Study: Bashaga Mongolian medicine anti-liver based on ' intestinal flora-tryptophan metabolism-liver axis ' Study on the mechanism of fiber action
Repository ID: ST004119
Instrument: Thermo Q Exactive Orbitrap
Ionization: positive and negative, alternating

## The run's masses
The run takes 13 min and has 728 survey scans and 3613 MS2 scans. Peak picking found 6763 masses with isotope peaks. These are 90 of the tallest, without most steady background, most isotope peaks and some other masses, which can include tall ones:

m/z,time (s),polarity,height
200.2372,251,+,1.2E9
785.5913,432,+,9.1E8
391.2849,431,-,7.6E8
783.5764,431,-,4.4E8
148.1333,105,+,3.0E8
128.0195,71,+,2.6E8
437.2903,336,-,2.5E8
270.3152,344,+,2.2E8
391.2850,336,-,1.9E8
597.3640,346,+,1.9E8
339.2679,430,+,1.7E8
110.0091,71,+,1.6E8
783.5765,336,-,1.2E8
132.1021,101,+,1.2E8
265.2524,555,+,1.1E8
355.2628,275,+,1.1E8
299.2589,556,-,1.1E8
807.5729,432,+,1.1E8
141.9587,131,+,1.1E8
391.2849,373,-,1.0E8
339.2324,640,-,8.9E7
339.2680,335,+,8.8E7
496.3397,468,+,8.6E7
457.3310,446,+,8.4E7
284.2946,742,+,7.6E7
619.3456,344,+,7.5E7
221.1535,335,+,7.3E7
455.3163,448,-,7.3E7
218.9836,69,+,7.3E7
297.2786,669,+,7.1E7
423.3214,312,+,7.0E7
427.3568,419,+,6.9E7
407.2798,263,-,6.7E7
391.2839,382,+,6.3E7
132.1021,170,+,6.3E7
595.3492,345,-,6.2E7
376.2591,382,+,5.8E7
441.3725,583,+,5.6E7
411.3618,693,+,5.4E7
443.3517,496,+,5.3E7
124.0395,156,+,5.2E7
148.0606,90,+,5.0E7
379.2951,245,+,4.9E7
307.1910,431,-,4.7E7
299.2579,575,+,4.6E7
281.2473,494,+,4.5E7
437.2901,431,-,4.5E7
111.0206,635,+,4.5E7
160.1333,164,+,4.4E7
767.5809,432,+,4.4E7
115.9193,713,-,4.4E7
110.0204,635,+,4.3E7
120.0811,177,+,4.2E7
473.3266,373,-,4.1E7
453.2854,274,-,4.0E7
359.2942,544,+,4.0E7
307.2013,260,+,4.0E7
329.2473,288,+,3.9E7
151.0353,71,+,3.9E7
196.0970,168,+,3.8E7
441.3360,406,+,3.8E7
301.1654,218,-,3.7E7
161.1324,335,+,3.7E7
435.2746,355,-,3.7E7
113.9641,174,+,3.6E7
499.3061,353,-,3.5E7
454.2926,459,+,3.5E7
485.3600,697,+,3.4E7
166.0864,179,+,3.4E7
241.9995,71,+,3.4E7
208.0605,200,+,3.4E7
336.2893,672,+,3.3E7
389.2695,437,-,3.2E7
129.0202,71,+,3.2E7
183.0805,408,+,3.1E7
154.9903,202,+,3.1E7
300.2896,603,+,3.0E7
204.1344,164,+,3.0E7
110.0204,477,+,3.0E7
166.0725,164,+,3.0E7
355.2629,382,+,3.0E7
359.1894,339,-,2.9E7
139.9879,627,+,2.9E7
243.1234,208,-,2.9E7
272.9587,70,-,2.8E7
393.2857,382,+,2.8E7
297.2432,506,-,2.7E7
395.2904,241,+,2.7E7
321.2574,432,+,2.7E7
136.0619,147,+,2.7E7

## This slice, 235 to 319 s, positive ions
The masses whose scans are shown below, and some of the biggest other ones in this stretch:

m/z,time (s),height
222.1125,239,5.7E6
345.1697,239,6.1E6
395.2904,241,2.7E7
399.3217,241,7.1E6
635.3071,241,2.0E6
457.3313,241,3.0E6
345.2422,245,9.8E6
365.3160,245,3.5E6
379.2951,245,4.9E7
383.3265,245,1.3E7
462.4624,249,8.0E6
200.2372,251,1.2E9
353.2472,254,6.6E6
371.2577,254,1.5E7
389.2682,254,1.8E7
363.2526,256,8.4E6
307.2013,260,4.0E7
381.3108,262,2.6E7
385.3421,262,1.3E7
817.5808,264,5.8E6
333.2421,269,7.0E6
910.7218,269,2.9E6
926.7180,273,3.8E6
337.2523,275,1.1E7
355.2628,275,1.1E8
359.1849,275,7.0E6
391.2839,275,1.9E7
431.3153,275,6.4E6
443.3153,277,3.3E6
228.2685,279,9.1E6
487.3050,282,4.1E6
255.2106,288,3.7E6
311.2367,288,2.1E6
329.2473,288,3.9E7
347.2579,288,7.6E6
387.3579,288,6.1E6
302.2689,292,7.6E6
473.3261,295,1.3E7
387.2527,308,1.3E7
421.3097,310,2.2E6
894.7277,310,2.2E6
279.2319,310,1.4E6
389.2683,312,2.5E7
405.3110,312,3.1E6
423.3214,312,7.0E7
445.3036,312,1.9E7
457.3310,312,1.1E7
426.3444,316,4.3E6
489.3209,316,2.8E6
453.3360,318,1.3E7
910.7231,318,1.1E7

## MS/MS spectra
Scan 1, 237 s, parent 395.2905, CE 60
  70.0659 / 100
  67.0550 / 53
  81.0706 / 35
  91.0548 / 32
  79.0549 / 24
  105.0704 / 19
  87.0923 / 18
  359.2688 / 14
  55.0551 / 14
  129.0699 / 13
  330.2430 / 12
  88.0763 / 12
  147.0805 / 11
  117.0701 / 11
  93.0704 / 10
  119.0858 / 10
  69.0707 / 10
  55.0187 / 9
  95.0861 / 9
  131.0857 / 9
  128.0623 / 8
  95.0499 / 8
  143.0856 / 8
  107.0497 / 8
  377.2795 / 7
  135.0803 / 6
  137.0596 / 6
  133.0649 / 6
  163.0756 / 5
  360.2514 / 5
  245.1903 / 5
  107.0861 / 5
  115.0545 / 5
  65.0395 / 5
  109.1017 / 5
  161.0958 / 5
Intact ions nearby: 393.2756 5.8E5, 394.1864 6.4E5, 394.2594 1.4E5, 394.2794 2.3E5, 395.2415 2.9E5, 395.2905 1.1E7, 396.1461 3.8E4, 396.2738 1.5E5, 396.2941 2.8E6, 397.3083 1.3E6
Best ion formula, uncertain: C22H39N2O4+. Confidence 0.69.
Peak formulas, by exact mass: 55.0187 C3H3O+ | 55.0551 C4H7+ | 65.0395 C5H5+ | 67.0550 C5H7+ | 69.0707 C5H9+ | 70.0659 C4H8N+ | 79.0549 C6H7+ | 81.0706 C6H9+ | 87.0923 C4H11N2+ | 88.0763 C4H10NO+ | 91.0548 C7H7+ | 93.0704 C7H9+ | 95.0499 C6H7O+ | 95.0861 C7H11+ | 105.0704 C8H9+ | 107.0497 C7H7O+ | 107.0861 C8H11+ | 109.1017 C8H13+ | 115.0545 C9H7+ | 117.0701 C9H9+ | 119.0858 C9H11+ | 129.0699 C10H9+ | 131.0857 C10H11+ | 133.0649 C9H9O+ | 135.0803 C9H11O+ | 137.0596 C8H9O2+ | 143.0856 C11H11+ | 147.0805 C10H11O+ | 163.0756 C10H11O2+ | 245.1903 C17H25O+

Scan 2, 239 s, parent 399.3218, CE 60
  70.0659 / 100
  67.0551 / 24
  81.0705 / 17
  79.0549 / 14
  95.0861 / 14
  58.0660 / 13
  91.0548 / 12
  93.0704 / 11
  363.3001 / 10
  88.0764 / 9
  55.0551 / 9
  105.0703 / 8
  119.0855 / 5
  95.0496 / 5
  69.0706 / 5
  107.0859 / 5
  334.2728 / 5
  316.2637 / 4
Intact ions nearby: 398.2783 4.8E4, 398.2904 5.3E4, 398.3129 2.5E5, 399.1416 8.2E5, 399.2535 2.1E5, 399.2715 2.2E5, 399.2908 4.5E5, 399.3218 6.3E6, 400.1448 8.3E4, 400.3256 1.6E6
Likely formula C22H42N2O4 ([M+H]+, ion C22H43N2O4+). Confidence 0.89.
Peak formulas, by exact mass: 55.0551 C4H7+ | 58.0660 C3H8N+ | 67.0551 C5H7+ | 69.0706 C5H9+ | 70.0659 C4H8N+ | 79.0549 C6H7+ | 81.0705 C6H9+ | 88.0764 C4H10NO+ | 91.0548 C7H7+ | 93.0704 C7H9+ | 95.0496 C6H7O+ | 95.0861 C7H11+ | 105.0703 C8H9+ | 107.0859 C8H11+ | 119.0855 C9H11+

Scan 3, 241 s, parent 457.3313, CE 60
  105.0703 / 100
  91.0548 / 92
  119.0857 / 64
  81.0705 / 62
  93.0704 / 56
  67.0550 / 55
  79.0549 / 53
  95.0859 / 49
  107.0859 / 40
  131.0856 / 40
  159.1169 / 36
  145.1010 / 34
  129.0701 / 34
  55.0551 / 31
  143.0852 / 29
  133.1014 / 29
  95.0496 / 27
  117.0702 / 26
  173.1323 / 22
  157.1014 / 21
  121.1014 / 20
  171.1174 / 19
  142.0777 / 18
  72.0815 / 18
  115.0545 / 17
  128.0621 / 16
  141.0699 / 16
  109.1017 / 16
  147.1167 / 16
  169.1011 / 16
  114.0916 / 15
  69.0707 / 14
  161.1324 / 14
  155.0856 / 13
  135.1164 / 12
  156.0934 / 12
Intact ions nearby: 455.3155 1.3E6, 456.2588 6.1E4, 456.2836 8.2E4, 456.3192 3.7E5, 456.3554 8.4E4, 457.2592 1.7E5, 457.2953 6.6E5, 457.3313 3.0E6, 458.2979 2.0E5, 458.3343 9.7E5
Likely formula C29H44O4 ([M+H]+, ion C29H45O4+). Confidence 0.87.
Peak formulas, by exact mass: 55.0551 C4H7+ | 67.0550 C5H7+ | 69.0707 C5H9+ | 79.0549 C6H7+ | 81.0705 C6H9+ | 91.0548 C7H7+ | 93.0704 C7H9+ | 95.0496 C6H7O+ | 95.0859 C7H11+ | 105.0703 C8H9+ | 107.0859 C8H11+ | 109.1017 C8H13+ | 115.0545 C9H7+ | 117.0702 C9H9+ | 119.0857 C9H11+ | 121.1014 C9H13+ | 128.0621 C10H8+• | 129.0701 C10H9+ | 131.0856 C10H11+ | 133.1014 C10H13+ | 141.0699 C11H9+ | 142.0777 C11H10+• | 145.1010 C11H13+ | 147.1167 C11H15+ | 155.0856 C12H11+ | 156.0934 C12H12+• | 157.1014 C12H13+ | 159.1169 C12H15+ | 161.1324 C12H17+ | 169.1011 C13H13+ | 171.1174 C13H15+ | 173.1323 C13H17+
Possible structures for C29H44O4 [M+H]+ (probability): 30-Norhederagenin, C=C1CCC2(C(=O)O)CCC3(C)C(=CCC4C5(C)CCC(O)C(C)(CO)C5CCC43C)C2C1: 9% | CC1=C2C3=CCC4C5(C)CC(O)C(O)C(C)C5CCC4(C)C3(C)CCC2(C(=O)O)CCC1C: 4% | other: 87%

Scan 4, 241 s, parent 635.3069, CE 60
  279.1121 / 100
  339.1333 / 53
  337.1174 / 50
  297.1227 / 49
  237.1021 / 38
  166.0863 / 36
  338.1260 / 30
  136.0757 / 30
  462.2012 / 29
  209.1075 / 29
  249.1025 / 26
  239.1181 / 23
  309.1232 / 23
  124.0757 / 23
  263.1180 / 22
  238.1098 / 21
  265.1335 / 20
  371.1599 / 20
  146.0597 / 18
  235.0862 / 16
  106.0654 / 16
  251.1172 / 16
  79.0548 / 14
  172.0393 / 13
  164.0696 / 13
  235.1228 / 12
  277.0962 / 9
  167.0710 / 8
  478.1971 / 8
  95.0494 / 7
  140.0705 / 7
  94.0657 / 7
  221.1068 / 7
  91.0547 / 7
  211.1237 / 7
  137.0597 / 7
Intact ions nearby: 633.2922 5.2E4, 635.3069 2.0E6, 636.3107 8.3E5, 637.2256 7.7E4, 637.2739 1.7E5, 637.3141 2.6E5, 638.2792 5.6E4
Small ions: 167.0710 C9H11O3+, 106.0654 C7H8N+, 95.0494 C6H7O+, 94.0657 C6H8N+, 91.0547 C7H7+, 79.0548 C6H7+. No formula scored well. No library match.

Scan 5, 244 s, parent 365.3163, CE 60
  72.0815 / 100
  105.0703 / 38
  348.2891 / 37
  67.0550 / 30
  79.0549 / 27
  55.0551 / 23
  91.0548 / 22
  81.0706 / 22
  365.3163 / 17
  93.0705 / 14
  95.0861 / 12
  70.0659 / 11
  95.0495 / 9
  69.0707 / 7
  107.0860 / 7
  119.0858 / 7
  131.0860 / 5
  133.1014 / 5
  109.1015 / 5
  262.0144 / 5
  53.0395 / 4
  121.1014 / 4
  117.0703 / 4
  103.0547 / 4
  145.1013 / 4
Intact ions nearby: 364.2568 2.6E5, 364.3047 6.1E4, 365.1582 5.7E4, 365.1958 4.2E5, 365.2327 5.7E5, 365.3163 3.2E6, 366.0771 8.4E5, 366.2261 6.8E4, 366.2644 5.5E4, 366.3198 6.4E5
Tentatively the lipid FA 18:3;O amide of putrescine (C22H40N2O2, [M+H]+). Confidence 0.80.
Peak formulas, by exact mass: 53.0395 C4H5+ | 55.0551 C4H7+ | 67.0550 C5H7+ | 69.0707 C5H9+ | 70.0659 C4H8N+ | 72.0815 C4H10N+ | 79.0549 C6H7+ | 81.0706 C6H9+ | 91.0548 C7H7+ | 93.0705 C7H9+ | 95.0495 C6H7O+ | 95.0861 C7H11+ | 103.0547 C8H7+ | 105.0703 C8H9+ | 107.0860 C8H11+ | 109.1015 C8H13+ | 117.0703 C9H9+ | 119.0858 C9H11+ | 121.1014 C9H13+ | 131.0860 C10H11+ | 133.1014 C10H13+ | 145.1013 C11H13+ | 365.3163 C22H41N2O2+ (precursor)

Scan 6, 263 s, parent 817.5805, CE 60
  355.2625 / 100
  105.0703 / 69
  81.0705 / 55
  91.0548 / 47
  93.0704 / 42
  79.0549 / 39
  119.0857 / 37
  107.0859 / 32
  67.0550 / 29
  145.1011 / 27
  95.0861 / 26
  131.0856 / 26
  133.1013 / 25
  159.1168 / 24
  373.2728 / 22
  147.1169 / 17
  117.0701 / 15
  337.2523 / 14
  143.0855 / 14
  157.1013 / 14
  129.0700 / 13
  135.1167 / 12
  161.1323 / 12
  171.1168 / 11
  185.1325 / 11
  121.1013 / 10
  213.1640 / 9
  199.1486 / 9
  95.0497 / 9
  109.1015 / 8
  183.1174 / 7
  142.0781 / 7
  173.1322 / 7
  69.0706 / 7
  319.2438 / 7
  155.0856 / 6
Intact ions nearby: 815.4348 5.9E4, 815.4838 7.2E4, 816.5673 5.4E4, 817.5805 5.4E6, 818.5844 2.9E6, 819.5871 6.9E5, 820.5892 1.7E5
Composition C48H81O10+; not identified further. Confidence 0.95.
Peak formulas, by exact mass: 67.0550 C5H7+ | 69.0706 C5H9+ | 79.0549 C6H7+ | 81.0705 C6H9+ | 91.0548 C7H7+ | 93.0704 C7H9+ | 95.0497 C6H7O+ | 95.0861 C7H11+ | 105.0703 C8H9+ | 107.0859 C8H11+ | 109.1015 C8H13+ | 117.0701 C9H9+ | 119.0857 C9H11+ | 121.1013 C9H13+ | 129.0700 C10H9+ | 131.0856 C10H11+ | 133.1013 C10H13+ | 135.1167 C10H15+ | 143.0855 C11H11+ | 145.1011 C11H13+ | 147.1169 C11H15+ | 155.0856 C12H11+ | 157.1013 C12H13+ | 159.1168 C12H15+ | 161.1323 C12H17+ | 171.1168 C13H15+ | 183.1174 C14H15+ | 185.1325 C14H17+ | 199.1486 C15H19+ | 213.1640 C16H21+ | 319.2438 C24H31+
Possible structures for C24H40O5 [2M+H]+ (probability): cholic acid, CC(CCC(=O)O)C1CCC2C3C(O)CC4CC(O)CCC4(C)C3CC(O)C12C: 17% | 1,3,12-Trihydroxycholan-24-oic acid, CC(CCC(=O)O)C1CCC2C3CCC4CC(O)CC(O)C4(C)C3CC(O)C12C: 11% | 6a,12a-Dihydroxylithocholic acid, CC(CCC(=O)O)C1CCC2C3CC(O)C4CC(O)CCC4(C)C3CC(O)C12C: 8% | Cygnocholic acid, CC(CCC(=O)O)C1CC(O)C2C3C(O)CC4CC(O)CCC4(C)C3CCC12C: 7% | 1beta,3alpha,7alpha-Trihydroxy-5beta-cholan-24-oic Acid, CC(CCC(=O)O)C1CCC2C3C(O)CC4CC(O)CC(O)C4(C)C3CCC12C: 7% | other: 50%

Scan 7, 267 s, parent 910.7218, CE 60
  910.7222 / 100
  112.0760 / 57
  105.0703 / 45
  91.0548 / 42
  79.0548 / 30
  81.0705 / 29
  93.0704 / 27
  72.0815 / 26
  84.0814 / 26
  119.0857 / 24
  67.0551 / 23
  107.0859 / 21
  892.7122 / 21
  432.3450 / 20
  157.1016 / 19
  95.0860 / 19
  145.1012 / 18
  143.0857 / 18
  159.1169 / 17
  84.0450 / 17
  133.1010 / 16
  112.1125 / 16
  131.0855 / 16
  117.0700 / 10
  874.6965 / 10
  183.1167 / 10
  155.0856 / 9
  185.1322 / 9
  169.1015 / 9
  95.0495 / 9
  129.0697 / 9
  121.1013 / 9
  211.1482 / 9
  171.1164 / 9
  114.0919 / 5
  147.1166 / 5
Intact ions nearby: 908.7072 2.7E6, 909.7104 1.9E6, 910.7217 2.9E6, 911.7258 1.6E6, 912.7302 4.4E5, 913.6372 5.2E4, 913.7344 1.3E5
Small ions: 169.1015 C13H13+, 157.1016 C12H13+, 143.0857 C11H11+, 121.1013 C9H13+, 119.0857 C9H11+, 117.0700 C9H9+, 114.0919 C6H12NO+, 112.1125 C7H14N+, 112.0760 C6H10NO+, 107.0859 C8H11+, 105.0703 C8H9+, 95.0860 C7H11+, 95.0495 C6H7O+, 93.0704 C7H9+, 91.0548 C7H7+, 84.0814 C5H10N+, 84.0450 C4H6NO+, 81.0705 C6H9+, 79.0548 C6H7+, 72.0815 C4H10N+. No formula scored well. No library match.

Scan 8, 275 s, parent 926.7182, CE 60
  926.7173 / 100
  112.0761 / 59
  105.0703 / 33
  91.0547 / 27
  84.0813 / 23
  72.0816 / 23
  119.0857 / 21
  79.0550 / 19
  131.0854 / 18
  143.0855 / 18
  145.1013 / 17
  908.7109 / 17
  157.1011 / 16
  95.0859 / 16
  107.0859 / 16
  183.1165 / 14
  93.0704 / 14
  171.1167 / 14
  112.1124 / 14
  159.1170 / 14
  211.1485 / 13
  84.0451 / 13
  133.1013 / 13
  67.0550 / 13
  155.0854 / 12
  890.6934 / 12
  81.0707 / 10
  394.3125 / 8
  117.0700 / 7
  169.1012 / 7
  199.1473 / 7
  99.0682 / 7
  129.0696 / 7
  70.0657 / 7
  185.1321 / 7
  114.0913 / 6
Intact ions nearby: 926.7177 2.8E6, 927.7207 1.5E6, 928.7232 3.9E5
Neutral losses: H2O to 908.7109. Small ions: 133.1013 C10H13+, 119.0857 C9H11+, 117.0700 C9H9+, 112.1124 C7H14N+, 112.0761 C6H10NO+, 107.0859 C8H11+, 105.0703 C8H9+, 95.0859 C7H11+, 93.0704 C7H9+, 91.0547 C7H7+, 84.0813 C5H10N+, 84.0451 C4H6NO+, 81.0707 C6H9+, 79.0550 C6H7+, 70.0657 C4H8N+. No formula scored well. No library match.

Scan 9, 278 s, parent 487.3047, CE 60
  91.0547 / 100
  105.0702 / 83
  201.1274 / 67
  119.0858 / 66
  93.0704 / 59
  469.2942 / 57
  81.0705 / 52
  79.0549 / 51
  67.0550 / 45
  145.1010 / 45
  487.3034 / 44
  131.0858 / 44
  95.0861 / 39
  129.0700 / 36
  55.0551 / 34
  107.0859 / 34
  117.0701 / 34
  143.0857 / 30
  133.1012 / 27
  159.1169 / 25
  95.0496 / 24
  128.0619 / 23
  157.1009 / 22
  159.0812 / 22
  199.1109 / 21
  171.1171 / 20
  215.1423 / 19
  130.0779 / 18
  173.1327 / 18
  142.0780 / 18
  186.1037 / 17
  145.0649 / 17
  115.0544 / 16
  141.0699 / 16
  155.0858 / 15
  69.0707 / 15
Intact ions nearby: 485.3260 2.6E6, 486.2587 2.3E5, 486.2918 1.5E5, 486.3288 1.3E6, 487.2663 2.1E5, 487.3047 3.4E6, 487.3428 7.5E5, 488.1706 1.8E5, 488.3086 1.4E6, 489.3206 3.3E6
Composition C29H43O6+; not identified further. Confidence 0.98.
Peak formulas, by exact mass: 55.0551 C4H7+ | 67.0550 C5H7+ | 69.0707 C5H9+ | 79.0549 C6H7+ | 81.0705 C6H9+ | 91.0547 C7H7+ | 93.0704 C7H9+ | 95.0496 C6H7O+ | 95.0861 C7H11+ | 105.0702 C8H9+ | 107.0859 C8H11+ | 115.0544 C9H7+ | 117.0701 C9H9+ | 119.0858 C9H11+ | 128.0619 C10H8+• | 129.0700 C10H9+ | 130.0779 C10H10+• | 131.0858 C10H11+ | 133.1012 C10H13+ | 141.0699 C11H9+ | 142.0780 C11H10+• | 143.0857 C11H11+ | 145.0649 C10H9O+ | 145.1010 C11H13+ | 155.0858 C12H11+ | 157.1009 C12H13+ | 159.0812 C11H11O+ | 159.1169 C12H15+ | 171.1171 C13H15+ | 173.1327 C13H17+ | 201.1274 C14H17O+ | 487.3034 C29H43O6+ (precursor)

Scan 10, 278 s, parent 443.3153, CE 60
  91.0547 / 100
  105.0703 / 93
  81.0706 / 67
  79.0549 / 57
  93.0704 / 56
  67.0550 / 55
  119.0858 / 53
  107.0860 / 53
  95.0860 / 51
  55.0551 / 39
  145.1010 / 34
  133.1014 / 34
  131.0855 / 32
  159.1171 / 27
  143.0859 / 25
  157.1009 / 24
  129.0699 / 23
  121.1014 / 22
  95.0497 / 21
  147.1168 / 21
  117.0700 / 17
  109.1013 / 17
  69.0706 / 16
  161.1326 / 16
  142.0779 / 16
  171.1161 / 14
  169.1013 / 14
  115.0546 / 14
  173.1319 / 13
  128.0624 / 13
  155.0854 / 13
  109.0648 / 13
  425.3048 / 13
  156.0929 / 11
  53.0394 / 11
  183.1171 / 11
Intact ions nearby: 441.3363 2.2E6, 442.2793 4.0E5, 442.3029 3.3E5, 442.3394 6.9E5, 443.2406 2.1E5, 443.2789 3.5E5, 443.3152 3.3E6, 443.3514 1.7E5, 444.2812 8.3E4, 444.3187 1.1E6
Composition C28H43O4+; not identified further. Confidence 0.99.
Peak formulas, by exact mass: 53.0394 C4H5+ | 55.0551 C4H7+ | 67.0550 C5H7+ | 69.0706 C5H9+ | 79.0549 C6H7+ | 81.0706 C6H9+ | 91.0547 C7H7+ | 93.0704 C7H9+ | 95.0497 C6H7O+ | 95.0860 C7H11+ | 105.0703 C8H9+ | 107.0860 C8H11+ | 109.0648 C7H9O+ | 109.1013 C8H13+ | 115.0546 C9H7+ | 117.0700 C9H9+ | 119.0858 C9H11+ | 121.1014 C9H13+ | 128.0624 C10H8+• | 129.0699 C10H9+ | 131.0855 C10H11+ | 133.1014 C10H13+ | 142.0779 C11H10+• | 143.0859 C11H11+ | 145.1010 C11H13+ | 147.1168 C11H15+ | 155.0854 C12H11+ | 159.1171 C12H15+ | 161.1326 C12H17+ | 169.1013 C13H13+ | 183.1171 C14H15+

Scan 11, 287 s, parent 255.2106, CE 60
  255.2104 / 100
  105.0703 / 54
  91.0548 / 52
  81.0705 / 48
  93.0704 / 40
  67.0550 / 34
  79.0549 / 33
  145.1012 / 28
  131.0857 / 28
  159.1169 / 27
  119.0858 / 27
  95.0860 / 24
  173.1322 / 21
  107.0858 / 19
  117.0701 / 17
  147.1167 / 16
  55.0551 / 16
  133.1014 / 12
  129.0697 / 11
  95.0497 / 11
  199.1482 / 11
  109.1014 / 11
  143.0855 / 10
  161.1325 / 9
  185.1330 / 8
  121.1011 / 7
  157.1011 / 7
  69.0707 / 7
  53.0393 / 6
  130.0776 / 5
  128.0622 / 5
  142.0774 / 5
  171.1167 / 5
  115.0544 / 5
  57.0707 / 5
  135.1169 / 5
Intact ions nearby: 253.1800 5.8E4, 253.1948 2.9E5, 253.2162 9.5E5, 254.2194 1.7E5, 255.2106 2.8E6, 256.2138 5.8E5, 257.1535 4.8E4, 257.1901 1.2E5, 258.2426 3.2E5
Composition C19H27+; not identified further. Confidence 1.00.
Peak formulas, by exact mass: 53.0393 C4H5+ | 55.0551 C4H7+ | 57.0707 C4H9+ | 67.0550 C5H7+ | 69.0707 C5H9+ | 79.0549 C6H7+ | 81.0705 C6H9+ | 91.0548 C7H7+ | 93.0704 C7H9+ | 95.0860 C7H11+ | 105.0703 C8H9+ | 107.0858 C8H11+ | 109.1014 C8H13+ | 115.0544 C9H7+ | 117.0701 C9H9+ | 119.0858 C9H11+ | 121.1011 C9H13+ | 128.0622 C10H8+• | 129.0697 C10H9+ | 130.0776 C10H10+• | 131.0857 C10H11+ | 133.1014 C10H13+ | 135.1169 C10H15+ | 143.0855 C11H11+ | 145.1012 C11H13+ | 147.1167 C11H15+ | 157.1011 C12H13+ | 159.1169 C12H15+ | 161.1325 C12H17+ | 171.1167 C13H15+ | 185.1330 C14H17+ | 199.1482 C15H19+ | 255.2104 C19H27+ (precursor)

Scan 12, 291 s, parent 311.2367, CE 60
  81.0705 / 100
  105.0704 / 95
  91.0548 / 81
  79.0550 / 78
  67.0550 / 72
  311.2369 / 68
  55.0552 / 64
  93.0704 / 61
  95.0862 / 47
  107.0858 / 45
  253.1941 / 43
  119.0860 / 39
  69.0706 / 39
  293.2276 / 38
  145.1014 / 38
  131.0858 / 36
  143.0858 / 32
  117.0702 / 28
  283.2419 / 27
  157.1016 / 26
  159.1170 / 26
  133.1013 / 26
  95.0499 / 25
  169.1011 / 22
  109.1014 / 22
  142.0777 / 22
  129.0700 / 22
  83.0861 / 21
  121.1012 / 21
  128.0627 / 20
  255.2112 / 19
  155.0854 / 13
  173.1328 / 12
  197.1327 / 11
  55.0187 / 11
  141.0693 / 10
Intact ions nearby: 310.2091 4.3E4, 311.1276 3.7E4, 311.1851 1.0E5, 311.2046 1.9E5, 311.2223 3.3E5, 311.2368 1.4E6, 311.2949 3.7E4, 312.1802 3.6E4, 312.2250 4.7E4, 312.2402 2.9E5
Composition C22H31O+; not identified further. Confidence 1.00.
Peak formulas, by exact mass: 55.0187 C3H3O+ | 55.0552 C4H7+ | 67.0550 C5H7+ | 69.0706 C5H9+ | 79.0550 C6H7+ | 81.0705 C6H9+ | 83.0861 C6H11+ | 91.0548 C7H7+ | 93.0704 C7H9+ | 95.0499 C6H7O+ | 95.0862 C7H11+ | 105.0704 C8H9+ | 107.0858 C8H11+ | 109.1014 C8H13+ | 117.0702 C9H9+ | 119.0860 C9H11+ | 121.1012 C9H13+ | 128.0627 C10H8+• | 129.0700 C10H9+ | 131.0858 C10H11+ | 133.1013 C10H13+ | 142.0777 C11H10+• | 143.0858 C11H11+ | 145.1014 C11H13+ | 155.0854 C12H11+ | 157.1016 C12H13+ | 159.1170 C12H15+ | 169.1011 C13H13+ | 173.1328 C13H17+ | 197.1327 C15H17+ | 255.2112 C19H27+ | 293.2276 C22H29+ | 311.2369 C22H31O+ (precursor)

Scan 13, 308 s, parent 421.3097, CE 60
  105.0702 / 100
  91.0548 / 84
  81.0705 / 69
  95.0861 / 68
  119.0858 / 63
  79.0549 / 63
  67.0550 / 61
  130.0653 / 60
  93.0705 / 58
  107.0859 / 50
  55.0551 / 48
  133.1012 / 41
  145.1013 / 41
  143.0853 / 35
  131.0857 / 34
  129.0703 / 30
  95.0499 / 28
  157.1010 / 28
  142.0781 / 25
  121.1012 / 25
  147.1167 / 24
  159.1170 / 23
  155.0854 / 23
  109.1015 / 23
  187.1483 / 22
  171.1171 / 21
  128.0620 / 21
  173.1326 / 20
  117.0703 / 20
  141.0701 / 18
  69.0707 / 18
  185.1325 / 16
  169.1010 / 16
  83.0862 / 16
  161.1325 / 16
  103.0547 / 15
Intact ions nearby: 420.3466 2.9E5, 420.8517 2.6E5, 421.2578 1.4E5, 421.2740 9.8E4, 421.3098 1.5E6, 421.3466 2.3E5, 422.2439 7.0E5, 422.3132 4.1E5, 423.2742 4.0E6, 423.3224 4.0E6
Best ion formula, uncertain: C29H41O2+. Confidence 0.78.
Peak formulas, by exact mass: 55.0551 C4H7+ | 67.0550 C5H7+ | 69.0707 C5H9+ | 79.0549 C6H7+ | 81.0705 C6H9+ | 83.0862 C6H11+ | 91.0548 C7H7+ | 93.0705 C7H9+ | 95.0499 C6H7O+ | 95.0861 C7H11+ | 103.0547 C8H7+ | 105.0702 C8H9+ | 107.0859 C8H11+ | 109.1015 C8H13+ | 117.0703 C9H9+ | 119.0858 C9H11+ | 121.1012 C9H13+ | 128.0620 C10H8+• | 129.0703 C10H9+ | 131.0857 C10H11+ | 133.1012 C10H13+ | 141.0701 C11H9+ | 142.0781 C11H10+• | 143.0853 C11H11+ | 145.1013 C11H13+ | 147.1167 C11H15+ | 155.0854 C12H11+ | 157.1010 C12H13+ | 159.1170 C12H15+ | 161.1325 C12H17+ | 169.1010 C13H13+ | 171.1171 C13H15+ | 173.1326 C13H17+ | 185.1325 C14H17+ | 187.1483 C14H19+

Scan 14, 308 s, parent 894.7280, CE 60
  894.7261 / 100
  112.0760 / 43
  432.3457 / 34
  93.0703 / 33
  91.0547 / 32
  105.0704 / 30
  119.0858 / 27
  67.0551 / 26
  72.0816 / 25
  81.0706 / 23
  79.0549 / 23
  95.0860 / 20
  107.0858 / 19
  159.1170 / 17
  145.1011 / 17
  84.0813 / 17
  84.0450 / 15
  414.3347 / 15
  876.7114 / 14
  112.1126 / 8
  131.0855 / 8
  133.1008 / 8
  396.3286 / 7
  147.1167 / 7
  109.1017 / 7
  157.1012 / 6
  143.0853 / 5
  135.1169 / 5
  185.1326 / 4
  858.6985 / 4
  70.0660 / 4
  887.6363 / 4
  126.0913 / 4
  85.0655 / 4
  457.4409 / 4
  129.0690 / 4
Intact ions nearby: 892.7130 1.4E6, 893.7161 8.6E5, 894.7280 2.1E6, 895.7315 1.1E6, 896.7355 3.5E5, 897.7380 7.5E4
Small ions: 119.0858 C9H11+, 112.1126 C7H14N+, 112.0760 C6H10NO+, 109.1017 C8H13+, 107.0858 C8H11+, 105.0704 C8H9+, 95.0860 C7H11+, 93.0703 C7H9+, 91.0547 C7H7+, 85.0655 C5H9O+, 84.0813 C5H10N+, 84.0450 C4H6NO+, 81.0706 C6H9+, 79.0549 C6H7+, 72.0816 C4H10N+. No formula scored well. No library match.

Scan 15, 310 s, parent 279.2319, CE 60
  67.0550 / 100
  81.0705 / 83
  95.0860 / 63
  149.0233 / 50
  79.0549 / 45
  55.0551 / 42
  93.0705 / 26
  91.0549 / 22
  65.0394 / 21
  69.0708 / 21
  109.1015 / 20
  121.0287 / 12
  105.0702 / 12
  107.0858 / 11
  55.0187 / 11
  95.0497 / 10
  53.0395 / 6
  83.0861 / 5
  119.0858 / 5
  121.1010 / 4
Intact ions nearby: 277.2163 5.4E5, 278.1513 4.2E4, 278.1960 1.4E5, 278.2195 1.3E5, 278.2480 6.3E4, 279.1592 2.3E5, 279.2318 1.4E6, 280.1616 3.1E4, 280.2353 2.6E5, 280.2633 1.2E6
Tentatively the lipid FA 18:2;O (C18H32O3, [M+H-H2O]+). Confidence 0.54.
Peak formulas, by exact mass: 53.0395 C4H5+ | 55.0187 C3H3O+ | 55.0551 C4H7+ | 65.0394 C5H5+ | 67.0550 C5H7+ | 69.0708 C5H9+ | 79.0549 C6H7+ | 81.0705 C6H9+ | 83.0861 C6H11+ | 91.0549 C7H7+ | 93.0705 C7H9+ | 95.0497 C6H7O+ | 95.0860 C7H11+ | 105.0702 C8H9+ | 107.0858 C8H11+ | 109.1015 C8H13+ | 119.0858 C9H11+ | 121.1010 C9H13+

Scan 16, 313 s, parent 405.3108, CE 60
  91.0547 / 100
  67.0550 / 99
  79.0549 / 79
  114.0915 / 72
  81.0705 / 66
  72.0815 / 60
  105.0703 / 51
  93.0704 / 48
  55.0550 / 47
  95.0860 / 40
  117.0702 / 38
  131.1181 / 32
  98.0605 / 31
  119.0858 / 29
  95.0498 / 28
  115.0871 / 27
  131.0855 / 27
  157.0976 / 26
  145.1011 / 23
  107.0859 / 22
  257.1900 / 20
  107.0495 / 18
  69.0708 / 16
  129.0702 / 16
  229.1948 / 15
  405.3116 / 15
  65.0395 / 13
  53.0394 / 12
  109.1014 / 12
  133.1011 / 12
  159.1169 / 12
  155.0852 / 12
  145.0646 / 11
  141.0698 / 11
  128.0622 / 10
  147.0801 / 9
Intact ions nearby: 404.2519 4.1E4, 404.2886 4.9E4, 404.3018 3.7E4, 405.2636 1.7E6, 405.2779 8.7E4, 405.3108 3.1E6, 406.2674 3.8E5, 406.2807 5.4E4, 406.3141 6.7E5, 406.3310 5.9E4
Small ions: 157.0976 C7H13N2O2+, 131.1181 C6H15N2O+, 129.0702 C10H9+, 119.0858 C9H11+, 117.0702 C9H9+, 115.0871 C5H11N2O+, 114.0915 C6H12NO+, 109.1014 C8H13+, 107.0859 C8H11+, 107.0495 C7H7O+, 105.0703 C8H9+, 98.0605 C5H8NO+, 95.0860 C7H11+, 95.0498 C6H7O+, 93.0704 C7H9+, 91.0547 C7H7+, 81.0705 C6H9+, 79.0549 C6H7+, 72.0815 C4H10N+. No formula scored well. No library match.

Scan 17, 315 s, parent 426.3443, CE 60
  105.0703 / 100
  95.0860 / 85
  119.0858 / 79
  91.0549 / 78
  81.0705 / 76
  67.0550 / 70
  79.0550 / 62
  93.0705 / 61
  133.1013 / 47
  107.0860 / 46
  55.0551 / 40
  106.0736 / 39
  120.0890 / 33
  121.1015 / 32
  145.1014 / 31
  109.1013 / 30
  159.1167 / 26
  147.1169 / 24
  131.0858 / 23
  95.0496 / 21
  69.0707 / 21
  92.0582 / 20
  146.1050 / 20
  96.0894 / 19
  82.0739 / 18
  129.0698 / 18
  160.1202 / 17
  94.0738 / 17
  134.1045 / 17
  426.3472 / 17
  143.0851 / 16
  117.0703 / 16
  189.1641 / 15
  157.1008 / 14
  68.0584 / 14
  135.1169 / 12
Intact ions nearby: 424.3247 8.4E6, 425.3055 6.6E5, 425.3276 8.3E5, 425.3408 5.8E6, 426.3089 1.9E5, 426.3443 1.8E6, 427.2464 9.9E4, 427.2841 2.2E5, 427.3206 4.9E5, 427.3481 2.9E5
Composition C29H45O2+; not identified further. The selected precursor is its M+1 isotope peak. Confidence 0.97.

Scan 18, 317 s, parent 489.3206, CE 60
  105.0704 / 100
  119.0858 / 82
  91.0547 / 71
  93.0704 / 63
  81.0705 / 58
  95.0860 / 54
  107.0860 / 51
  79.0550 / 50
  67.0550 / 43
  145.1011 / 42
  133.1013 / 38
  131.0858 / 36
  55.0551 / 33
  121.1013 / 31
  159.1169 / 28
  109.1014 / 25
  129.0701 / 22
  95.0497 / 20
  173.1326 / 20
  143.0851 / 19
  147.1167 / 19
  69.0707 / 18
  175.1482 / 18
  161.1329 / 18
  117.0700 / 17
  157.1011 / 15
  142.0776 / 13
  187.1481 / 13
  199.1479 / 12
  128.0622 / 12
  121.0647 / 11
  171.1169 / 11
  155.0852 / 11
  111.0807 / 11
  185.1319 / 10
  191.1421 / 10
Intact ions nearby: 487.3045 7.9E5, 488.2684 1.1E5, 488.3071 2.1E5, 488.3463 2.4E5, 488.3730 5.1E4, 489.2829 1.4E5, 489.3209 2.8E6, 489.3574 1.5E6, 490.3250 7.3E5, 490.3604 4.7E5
[M+H]+ of C29H44O6; a weak lead is CC1(C)CCC2(C(=O)O)CCC3=C(CCC4C3(C)CCC3C4(C)CC(O)C(O)C3(C)C(=O)O)C2C1 or something close to it. Confidence 0.52.
Peak formulas, by exact mass: 55.0551 C4H7+ | 67.0550 C5H7+ | 69.0707 C5H9+ | 79.0550 C6H7+ | 81.0705 C6H9+ | 91.0547 C7H7+ | 93.0704 C7H9+ | 95.0497 C6H7O+ | 95.0860 C7H11+ | 105.0704 C8H9+ | 107.0860 C8H11+ | 109.1014 C8H13+ | 111.0807 C7H11O+ | 117.0700 C9H9+ | 119.0858 C9H11+ | 121.0647 C8H9O+ | 121.1013 C9H13+ | 128.0622 C10H8+• | 129.0701 C10H9+ | 131.0858 C10H11+ | 133.1013 C10H13+ | 142.0776 C11H10+• | 145.1011 C11H13+ | 147.1167 C11H15+ | 155.0852 C12H11+ | 157.1011 C12H13+ | 159.1169 C12H15+ | 161.1329 C12H17+ | 171.1169 C13H15+ | 173.1326 C13H17+ | 175.1482 C13H19+ | 187.1481 C14H19+
Possible structures for C29H44O6 [M+H]+ (probability): CC1(C)CCC2(C(=O)O)CCC3=C(CCC4C3(C)CCC3C4(C)CC(O)C(O)C3(C)C(=O)O)C2C1: 34% | other: 66%

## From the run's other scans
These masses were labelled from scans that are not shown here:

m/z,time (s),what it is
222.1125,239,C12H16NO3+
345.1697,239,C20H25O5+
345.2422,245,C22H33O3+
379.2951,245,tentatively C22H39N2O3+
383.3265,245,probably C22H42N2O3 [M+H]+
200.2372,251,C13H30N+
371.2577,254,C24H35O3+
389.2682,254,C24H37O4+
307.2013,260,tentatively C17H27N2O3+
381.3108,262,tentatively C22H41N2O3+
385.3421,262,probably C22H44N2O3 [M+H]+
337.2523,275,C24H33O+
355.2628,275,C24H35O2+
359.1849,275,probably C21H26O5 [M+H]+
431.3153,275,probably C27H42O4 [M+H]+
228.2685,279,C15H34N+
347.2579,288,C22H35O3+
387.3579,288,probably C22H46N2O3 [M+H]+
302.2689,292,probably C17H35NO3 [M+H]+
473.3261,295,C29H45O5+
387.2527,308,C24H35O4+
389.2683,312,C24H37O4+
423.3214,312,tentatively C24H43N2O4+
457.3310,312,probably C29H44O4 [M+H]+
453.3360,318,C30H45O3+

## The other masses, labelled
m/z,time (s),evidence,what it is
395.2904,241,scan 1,tentatively C22H39N2O4+
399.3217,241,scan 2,probably C22H42N2O4 [M+H]+
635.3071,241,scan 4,no label
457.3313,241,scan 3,probably C29H44O4 [M+H]+
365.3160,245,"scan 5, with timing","tentatively FA 18:3;O amide of putrescine, C22H40N2O2 [M+H]+, though it may just be [M+H-H2O]+ of the molecule that gives 383.3265 (C22H42N2O3)"
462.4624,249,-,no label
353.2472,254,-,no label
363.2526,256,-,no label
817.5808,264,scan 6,C48H81O10+
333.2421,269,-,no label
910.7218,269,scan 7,no label
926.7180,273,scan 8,no label
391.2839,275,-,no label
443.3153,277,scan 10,C28H43O4+
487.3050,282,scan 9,C29H43O6+
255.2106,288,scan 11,C19H27+
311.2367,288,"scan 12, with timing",probably [M+H-2H2O]+ of the molecule that gives 347.2579 (C22H34O3)
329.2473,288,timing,probably [M+H-H2O]+ of the molecule that gives 347.2579 (C22H34O3)
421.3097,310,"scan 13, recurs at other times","tentatively C29H41O2+ (perhaps background, or a peak's tail)"
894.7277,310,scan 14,no label
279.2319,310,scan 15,"tentatively FA 18:2;O, C18H32O3 [M+H-H2O]+"
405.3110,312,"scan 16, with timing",probably [M+H-H2O]+ of the molecule that gives 423.3214 (tentatively C24H42N2O4)
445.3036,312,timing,probably [M+Na]+ of the molecule that gives 423.3214 (tentatively C24H42N2O4)
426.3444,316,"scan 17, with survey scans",probably an isotope peak of 425.3410
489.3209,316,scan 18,"tentatively CC1(C)CCC2(C(=O)O)CCC3=C(CCC4C3(C)CCC3C4(C)CC(O)C(O)C3(C)C(=O)O)C2C1 or an isomer, C29H44O6 [M+H]+"
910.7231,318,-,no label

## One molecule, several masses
- At 288 s, 3 masses probably come from one molecule, C22H34O3: 347.2579 [M+H]+, 329.2473 [M+H-H2O]+ and 311.2367 [M+H-2H2O]+.
- At 312 s, 3 masses probably come from one molecule, C24H42N2O4: 423.3214 [M+H]+, 445.3036 [M+Na]+ and 405.3110 [M+H-H2O]+.